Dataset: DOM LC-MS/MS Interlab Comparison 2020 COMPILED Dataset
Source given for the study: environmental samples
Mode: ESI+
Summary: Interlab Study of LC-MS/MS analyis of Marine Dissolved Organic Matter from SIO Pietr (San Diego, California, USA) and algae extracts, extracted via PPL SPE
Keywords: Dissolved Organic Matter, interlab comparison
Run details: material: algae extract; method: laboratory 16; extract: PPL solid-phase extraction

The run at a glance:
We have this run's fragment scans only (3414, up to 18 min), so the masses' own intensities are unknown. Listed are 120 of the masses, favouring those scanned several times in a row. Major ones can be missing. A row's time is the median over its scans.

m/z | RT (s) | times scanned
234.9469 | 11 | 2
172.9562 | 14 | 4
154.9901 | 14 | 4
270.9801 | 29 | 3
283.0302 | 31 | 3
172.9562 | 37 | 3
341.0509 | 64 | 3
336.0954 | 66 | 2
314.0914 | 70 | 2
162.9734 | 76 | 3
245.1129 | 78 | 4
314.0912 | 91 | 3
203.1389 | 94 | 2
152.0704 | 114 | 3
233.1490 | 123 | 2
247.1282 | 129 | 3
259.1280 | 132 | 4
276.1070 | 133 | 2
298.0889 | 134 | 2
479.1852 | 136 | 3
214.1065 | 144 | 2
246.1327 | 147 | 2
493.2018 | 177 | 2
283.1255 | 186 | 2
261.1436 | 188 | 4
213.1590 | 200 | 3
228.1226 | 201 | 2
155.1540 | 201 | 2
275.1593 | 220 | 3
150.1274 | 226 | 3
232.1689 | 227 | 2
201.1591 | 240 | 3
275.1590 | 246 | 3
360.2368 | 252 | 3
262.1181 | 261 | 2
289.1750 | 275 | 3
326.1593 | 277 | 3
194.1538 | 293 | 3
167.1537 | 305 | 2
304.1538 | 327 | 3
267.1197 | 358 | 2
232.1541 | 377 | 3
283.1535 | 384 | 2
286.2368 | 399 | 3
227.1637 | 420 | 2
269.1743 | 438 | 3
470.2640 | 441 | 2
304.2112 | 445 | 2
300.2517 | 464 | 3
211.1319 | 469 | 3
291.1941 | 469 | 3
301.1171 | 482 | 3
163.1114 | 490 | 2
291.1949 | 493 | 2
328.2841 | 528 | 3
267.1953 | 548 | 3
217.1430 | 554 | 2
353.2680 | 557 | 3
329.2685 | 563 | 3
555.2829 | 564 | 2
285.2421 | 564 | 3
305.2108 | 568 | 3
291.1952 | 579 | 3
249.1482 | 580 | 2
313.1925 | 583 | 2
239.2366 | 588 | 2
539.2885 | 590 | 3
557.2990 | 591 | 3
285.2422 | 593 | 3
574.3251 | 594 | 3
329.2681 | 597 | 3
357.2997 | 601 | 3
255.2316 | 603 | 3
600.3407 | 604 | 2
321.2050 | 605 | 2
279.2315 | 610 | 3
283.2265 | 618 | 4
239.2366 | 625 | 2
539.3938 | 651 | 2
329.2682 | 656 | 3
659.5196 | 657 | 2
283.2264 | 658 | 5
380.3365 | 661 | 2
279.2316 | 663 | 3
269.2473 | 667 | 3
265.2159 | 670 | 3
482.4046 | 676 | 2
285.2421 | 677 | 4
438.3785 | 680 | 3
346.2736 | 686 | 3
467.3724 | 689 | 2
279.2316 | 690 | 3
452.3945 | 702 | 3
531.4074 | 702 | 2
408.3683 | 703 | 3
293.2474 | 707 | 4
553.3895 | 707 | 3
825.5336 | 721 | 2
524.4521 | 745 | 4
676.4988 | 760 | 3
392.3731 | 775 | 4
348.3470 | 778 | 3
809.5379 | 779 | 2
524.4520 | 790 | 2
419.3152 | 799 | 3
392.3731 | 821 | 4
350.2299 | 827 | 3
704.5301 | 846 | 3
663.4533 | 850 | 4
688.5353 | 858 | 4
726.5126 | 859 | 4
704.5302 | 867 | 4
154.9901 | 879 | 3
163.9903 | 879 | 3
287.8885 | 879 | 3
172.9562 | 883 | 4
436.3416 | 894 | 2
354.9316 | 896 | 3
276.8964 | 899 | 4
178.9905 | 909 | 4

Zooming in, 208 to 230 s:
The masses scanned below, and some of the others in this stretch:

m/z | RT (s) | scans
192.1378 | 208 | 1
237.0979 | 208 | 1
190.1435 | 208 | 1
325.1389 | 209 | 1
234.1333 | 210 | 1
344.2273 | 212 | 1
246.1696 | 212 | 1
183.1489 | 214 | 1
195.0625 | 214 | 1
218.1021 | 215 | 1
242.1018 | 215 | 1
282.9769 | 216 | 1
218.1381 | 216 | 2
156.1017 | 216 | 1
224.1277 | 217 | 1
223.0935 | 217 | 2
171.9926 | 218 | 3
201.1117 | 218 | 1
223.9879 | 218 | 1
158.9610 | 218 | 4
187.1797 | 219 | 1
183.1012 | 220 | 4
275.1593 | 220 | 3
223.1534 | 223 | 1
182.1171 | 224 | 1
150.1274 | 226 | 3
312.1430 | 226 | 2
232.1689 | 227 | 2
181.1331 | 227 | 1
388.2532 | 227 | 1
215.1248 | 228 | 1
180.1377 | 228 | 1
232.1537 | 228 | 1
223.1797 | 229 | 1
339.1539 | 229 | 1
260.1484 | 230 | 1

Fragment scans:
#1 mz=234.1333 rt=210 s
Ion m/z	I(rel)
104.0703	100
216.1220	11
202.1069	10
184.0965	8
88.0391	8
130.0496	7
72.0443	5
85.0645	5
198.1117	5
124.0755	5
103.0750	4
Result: Tentatively Methyl pantothenate, COC(=O)CCNC(=O)C(O)C(C)(C)CO (C10H19NO5, [M+H]+). Confidence 0.53. Likely class: Carboxylic acids and derivatives.
Fragment ions:
  216.1220: C10H18NO4+ loss of H2O
  202.1069: C9H16NO4+ loss of CH4O
  198.1117: C10H16NO3+ loss of 2 H2O
  184.0965: C9H14NO3+
  130.0496: C5H8NO3+
  124.0755: C7H10NO+
  104.0703: C4H10NO2+
  103.0750: C5H11O2+
  88.0391: C3H6NO2+
  85.0645: C5H9O+
  72.0443: C3H6NO+
Candidates for C10H19NO5 [M+H]+, with the chance of each:
  Methyl pantothenate, COC(=O)CCNC(=O)C(O)C(C)(C)CO: 53%
  not listed: 47%

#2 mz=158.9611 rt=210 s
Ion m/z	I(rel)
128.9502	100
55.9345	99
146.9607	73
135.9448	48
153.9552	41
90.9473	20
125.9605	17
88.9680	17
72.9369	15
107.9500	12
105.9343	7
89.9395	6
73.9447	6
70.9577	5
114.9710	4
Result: Reads as inorganic or metal-containing ion. Confidence 0.80.

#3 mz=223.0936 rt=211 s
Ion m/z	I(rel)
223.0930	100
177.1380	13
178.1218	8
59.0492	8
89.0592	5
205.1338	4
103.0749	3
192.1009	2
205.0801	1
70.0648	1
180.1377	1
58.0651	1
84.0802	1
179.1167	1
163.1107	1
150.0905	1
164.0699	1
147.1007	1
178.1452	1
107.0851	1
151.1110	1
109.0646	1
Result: Best ion formula, uncertain: C10H16NaO4+. A better scan would help confirm this.

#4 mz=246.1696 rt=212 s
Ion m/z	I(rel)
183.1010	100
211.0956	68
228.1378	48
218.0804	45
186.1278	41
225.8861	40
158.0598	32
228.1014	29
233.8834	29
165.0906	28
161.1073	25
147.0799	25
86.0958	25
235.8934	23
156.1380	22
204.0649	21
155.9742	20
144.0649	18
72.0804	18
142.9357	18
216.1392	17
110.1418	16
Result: Best ion formula, uncertain: C12H24NO4+.

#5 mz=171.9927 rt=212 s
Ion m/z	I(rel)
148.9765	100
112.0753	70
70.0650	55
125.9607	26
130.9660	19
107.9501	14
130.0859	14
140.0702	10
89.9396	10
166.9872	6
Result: Likely iron adduct ion: FeC4H8N2O2+. Confidence 0.87.

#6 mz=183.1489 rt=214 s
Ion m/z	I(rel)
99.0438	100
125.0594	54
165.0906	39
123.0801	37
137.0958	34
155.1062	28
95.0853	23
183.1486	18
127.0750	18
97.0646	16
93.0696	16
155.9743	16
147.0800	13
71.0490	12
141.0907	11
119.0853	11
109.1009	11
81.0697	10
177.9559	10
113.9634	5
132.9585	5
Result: Best ion formula, uncertain: C10H19N2O+. Another ion of the same compound would help confirm this. Some main peaks are unassigned, so the spectrum may be mixed.

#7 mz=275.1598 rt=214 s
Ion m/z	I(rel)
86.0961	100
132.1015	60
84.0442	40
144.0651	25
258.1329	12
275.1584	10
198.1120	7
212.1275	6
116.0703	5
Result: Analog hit: gamma-Glutamylleucine | CC(C)CC(NC(=O)CCC(N)C(=O)O)C(=O)O | [M+H]+ | delta +14.0157 | +CH2. Ion C12H23N2O5+, neutral C12H22N2O5. Most simply one more CH2 (methylated form or homolog), position undetermined.
Fragment ions:
  275.1584: precursor
  258.1329: C12H20NO5+ loss of NH3
  212.1275: C11H18NO3+ loss of CH5NO2
  198.1120: C10H16NO3+ loss of C2H7NO2
  144.0651: C6H10NO3+
  132.1015: C6H14NO2+
  116.0703: C5H10NO2+
  86.0961: C5H12N+
  84.0442: C4H6NO+

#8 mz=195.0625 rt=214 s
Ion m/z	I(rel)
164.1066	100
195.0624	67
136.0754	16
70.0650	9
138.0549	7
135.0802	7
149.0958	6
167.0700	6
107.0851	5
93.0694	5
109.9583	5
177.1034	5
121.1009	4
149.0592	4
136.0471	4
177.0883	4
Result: The ion is C8H12NaO4+. Another ion of the same compound would help confirm this.

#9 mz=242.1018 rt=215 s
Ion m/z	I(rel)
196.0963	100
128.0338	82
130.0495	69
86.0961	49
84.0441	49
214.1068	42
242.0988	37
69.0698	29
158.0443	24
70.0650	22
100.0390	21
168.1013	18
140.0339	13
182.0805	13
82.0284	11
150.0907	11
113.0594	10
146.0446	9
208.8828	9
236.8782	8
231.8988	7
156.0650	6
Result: The ion is C11H16NO5+. Confidence 1.00.
Fragment ions:
  214.1068: C10H16NO4+ loss of CO
  196.0963: C10H14NO3+ loss of CH2O2
  182.0805: C9H12NO3+ loss of C2H4O2
  168.1013: C9H14NO2+ loss of C2H2O3
  158.0443: C6H8NO4+ loss of C5H8O
  156.0650: C7H10NO3+ loss of C4H6O2
  150.0907: C9H12NO+ loss of C2H4O4
  146.0446: C5H8NO4+ loss of C6H8O
  140.0339: C6H6NO3+
  130.0495: C5H8NO3+
  128.0338: C5H6NO3+
  113.0594: C6H9O2+
  100.0390: C4H6NO2+
  86.0961: C5H12N+
  84.0441: C4H6NO+
  82.0284: C4H4NO+
  70.0650: C4H8N+
  69.0698: C5H9+

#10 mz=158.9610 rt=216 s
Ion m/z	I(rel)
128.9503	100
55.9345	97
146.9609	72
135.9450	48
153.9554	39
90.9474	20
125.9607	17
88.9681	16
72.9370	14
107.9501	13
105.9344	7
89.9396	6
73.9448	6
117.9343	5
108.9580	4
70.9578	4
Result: Reads as inorganic or metal-containing ion. Confidence 0.80.

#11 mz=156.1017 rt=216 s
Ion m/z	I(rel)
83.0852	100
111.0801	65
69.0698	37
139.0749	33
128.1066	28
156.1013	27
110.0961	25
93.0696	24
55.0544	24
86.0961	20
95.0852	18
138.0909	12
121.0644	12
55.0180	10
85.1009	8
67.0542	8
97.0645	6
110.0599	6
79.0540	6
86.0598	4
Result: The ion is C8H14NO2+. Confidence 1.00.
Fragment ions:
  156.1013: precursor
  139.0749: C8H11O2+ loss of NH3
  138.0909: C8H12NO+ loss of H2O
  128.1066: C7H14NO+ loss of CO
  121.0644: C8H9O+ loss of H2O + NH3
  111.0801: C7H11O+ loss of CH3NO
  110.0961: C7H12N+ loss of CH2O2
  110.0599: C6H8NO+ loss of C2H6O
  97.0645: C6H9O+ loss of C2H5NO
  95.0852: C7H11+ loss of CH3NO2
  93.0696: C7H9+ loss of CH5NO2
  86.0961: C5H12N+ loss of C3H2O2
  86.0598: C4H8NO+ loss of C4H6O
  85.1009: C6H13+ loss of C2HNO2
  83.0852: C6H11+ loss of C2H3NO2
  79.0540: C6H7+ loss of C2H7NO2
  69.0698: C5H9+ loss of C3H5NO2
  67.0542: C5H7+ loss of C3H7NO2
  55.0544: C4H7+
  55.0180: C3H3O+

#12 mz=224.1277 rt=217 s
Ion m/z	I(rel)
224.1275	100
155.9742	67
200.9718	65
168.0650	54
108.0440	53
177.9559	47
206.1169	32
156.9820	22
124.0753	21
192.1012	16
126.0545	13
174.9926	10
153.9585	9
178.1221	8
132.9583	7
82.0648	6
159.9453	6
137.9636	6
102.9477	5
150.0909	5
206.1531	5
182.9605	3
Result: Best ion formula, uncertain: C12H18NO3+.

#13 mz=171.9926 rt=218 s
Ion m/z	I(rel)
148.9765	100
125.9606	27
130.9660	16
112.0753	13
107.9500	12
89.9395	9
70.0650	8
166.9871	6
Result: Reads as inorganic or metal-containing ion. Confidence 0.80.

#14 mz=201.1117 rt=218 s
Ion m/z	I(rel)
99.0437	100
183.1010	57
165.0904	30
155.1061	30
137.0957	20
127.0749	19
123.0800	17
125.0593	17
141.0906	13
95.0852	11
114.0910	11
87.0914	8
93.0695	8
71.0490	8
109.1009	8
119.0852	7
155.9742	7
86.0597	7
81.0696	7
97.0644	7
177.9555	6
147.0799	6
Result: The ion is C10H17O4+. Confidence 1.00.
Fragment ions:
  183.1010: C10H15O3+ loss of H2O
  165.0904: C10H13O2+ loss of 2 H2O
  155.1061: C9H15O2+ loss of CH2O2
  147.0799: C10H11O+ loss of 3 H2O
  141.0906: C8H13O2+ loss of C2H4O2
  137.0957: C9H13O+ loss of CH2O2 + H2O
  127.0749: C7H11O2+ loss of C3H6O2
  125.0593: C7H9O2+ loss of C3H8O2
  123.0800: C8H11O+ loss of C2H6O3
  119.0852: C9H11+
  109.1009: C8H13+ loss of C2H4O4
  99.0437: C5H7O2+
  97.0644: C6H9O+
  95.0852: C7H11+
  93.0695: C7H9+
  81.0696: C6H9+
  71.0490: C4H7O+

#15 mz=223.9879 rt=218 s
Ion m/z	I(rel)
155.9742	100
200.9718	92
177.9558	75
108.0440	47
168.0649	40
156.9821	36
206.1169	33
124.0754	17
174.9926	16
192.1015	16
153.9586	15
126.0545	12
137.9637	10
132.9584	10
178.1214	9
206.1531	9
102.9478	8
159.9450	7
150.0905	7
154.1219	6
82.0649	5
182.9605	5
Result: Reads as inorganic or metal-containing ion. Confidence 0.80.

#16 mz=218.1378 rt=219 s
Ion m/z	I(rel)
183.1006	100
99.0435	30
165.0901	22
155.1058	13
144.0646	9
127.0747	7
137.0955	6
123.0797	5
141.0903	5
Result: Likely formula C10H16O4 ([M+NH4]+, ion C10H20NO4+). Confidence 0.98.
Fragment ions:
  183.1006: C10H15O3+ loss of H2O + NH3
  165.0901: C10H13O2+ loss of 2 H2O + NH3
  155.1058: C9H15O2+ loss of CH5NO2
  141.0903: C8H13O2+ loss of C2H7NO2
  137.0955: C9H13O+
  127.0747: C7H11O2+ loss of C3H9NO2
  123.0797: C8H11O+
  99.0435: C5H7O2+
Candidates for C10H16O4 [M+NH4]+, with the chance of each:
  6,9-dioxo-decanoic acid, CC(=O)CCC(=O)CCCCC(=O)O: 26%
  not listed: 74%

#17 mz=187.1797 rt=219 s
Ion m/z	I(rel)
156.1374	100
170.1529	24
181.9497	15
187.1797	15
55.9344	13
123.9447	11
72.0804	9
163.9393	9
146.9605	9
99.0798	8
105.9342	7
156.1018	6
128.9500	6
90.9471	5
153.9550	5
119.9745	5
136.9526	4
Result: Likely formula C10H22N2O ([M+H]+, ion C10H23N2O+). Confidence 0.97.
Fragment ions:
  187.1797: precursor
  170.1529: C10H20NO+ loss of NH3
  156.1374: C9H18NO+ loss of CH5N
  99.0798: C6H11O+ loss of C4H12N2
  72.0804: C4H10N+

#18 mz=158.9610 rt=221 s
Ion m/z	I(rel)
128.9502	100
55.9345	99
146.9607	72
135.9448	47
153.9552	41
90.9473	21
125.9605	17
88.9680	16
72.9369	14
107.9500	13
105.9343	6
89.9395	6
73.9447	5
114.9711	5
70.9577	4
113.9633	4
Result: Reads as inorganic or metal-containing ion. Confidence 0.80.

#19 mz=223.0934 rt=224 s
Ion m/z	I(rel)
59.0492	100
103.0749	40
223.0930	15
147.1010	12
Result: Comes out with scan 16, and together they fit one molecule, C10H16O4, as [M+NH4]+ there and [M+Na]+ here. That would make the ion C10H16NaO4+.
Fragment ions:
  223.0930: precursor
  147.1010: C7H15O3+ loss of C3HNaO
  103.0749: C5H11O2+
  59.0492: C3H7O+

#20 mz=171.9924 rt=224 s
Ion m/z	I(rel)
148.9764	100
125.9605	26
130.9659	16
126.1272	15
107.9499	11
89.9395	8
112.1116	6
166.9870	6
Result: Reads as inorganic or metal-containing ion. Confidence 0.80.

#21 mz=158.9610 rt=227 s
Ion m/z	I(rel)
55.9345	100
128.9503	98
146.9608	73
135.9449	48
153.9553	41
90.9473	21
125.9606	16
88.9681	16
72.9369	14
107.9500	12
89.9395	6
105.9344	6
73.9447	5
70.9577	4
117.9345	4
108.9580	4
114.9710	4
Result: Reads as inorganic or metal-containing ion. Confidence 0.80.

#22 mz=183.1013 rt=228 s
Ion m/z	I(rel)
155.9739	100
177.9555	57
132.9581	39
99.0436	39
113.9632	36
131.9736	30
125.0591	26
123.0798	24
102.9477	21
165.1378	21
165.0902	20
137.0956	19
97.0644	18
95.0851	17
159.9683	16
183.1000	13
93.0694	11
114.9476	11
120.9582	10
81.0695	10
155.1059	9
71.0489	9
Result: The ion is C10H15O3+. Some main peaks are unassigned, so the spectrum may be mixed.

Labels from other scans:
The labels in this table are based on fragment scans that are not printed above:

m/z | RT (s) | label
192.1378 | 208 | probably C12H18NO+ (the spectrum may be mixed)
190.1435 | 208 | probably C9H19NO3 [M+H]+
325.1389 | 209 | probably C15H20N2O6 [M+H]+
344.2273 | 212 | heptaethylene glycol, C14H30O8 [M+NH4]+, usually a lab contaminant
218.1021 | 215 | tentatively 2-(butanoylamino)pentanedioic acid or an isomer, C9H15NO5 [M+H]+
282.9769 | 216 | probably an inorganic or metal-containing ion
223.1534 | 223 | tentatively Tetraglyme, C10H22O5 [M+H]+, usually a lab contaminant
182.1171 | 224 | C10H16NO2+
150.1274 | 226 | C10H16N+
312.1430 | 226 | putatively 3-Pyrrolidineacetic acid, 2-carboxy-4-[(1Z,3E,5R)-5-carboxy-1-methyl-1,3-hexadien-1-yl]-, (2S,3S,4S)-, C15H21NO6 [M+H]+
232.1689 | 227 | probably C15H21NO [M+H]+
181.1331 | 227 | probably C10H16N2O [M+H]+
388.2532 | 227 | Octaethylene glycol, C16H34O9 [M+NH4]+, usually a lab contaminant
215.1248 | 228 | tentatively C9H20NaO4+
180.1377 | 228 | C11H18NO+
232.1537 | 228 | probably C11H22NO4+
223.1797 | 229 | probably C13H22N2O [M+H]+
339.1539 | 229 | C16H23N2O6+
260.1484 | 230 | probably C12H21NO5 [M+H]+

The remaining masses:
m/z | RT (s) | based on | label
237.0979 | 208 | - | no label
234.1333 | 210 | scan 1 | tentatively Methyl pantothenate, C10H19NO5 [M+H]+
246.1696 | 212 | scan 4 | tentatively C12H24NO4+
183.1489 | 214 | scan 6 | tentatively C10H19N2O+ (the spectrum may be mixed)
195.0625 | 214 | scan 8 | probably C8H12NaO4+
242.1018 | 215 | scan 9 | C11H16NO5+
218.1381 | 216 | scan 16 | probably C10H16O4 [M+NH4]+
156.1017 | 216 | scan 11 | C8H14NO2+
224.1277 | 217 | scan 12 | tentatively C12H18NO3+
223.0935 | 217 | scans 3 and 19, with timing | probably [M+Na]+ of the molecule that gives 218.1381 (C10H16O4)
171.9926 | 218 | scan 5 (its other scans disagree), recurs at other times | probably an iron adduct ion (perhaps background, or a peak's tail)
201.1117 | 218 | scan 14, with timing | probably [M+H]+ of the molecule that gives 218.1381 (C10H16O4)
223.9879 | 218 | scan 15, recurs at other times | probably an inorganic or metal-containing ion (perhaps background, or a peak's tail)
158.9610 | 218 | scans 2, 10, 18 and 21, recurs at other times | probably an inorganic or metal-containing ion (perhaps background, or a peak's tail)
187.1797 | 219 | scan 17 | probably C10H22N2O [M+H]+
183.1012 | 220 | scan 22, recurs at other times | probably C10H15O3+ (the spectrum may be mixed) (perhaps background, or a peak's tail)
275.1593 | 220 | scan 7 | probably C12H22N2O5 [M+H]+

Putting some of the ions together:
- At 216 s, 3 masses probably come from one molecule, C10H16O4: 218.1381 [M+NH4]+, 201.1117 [M+H]+ and 223.0935 [M+Na]+.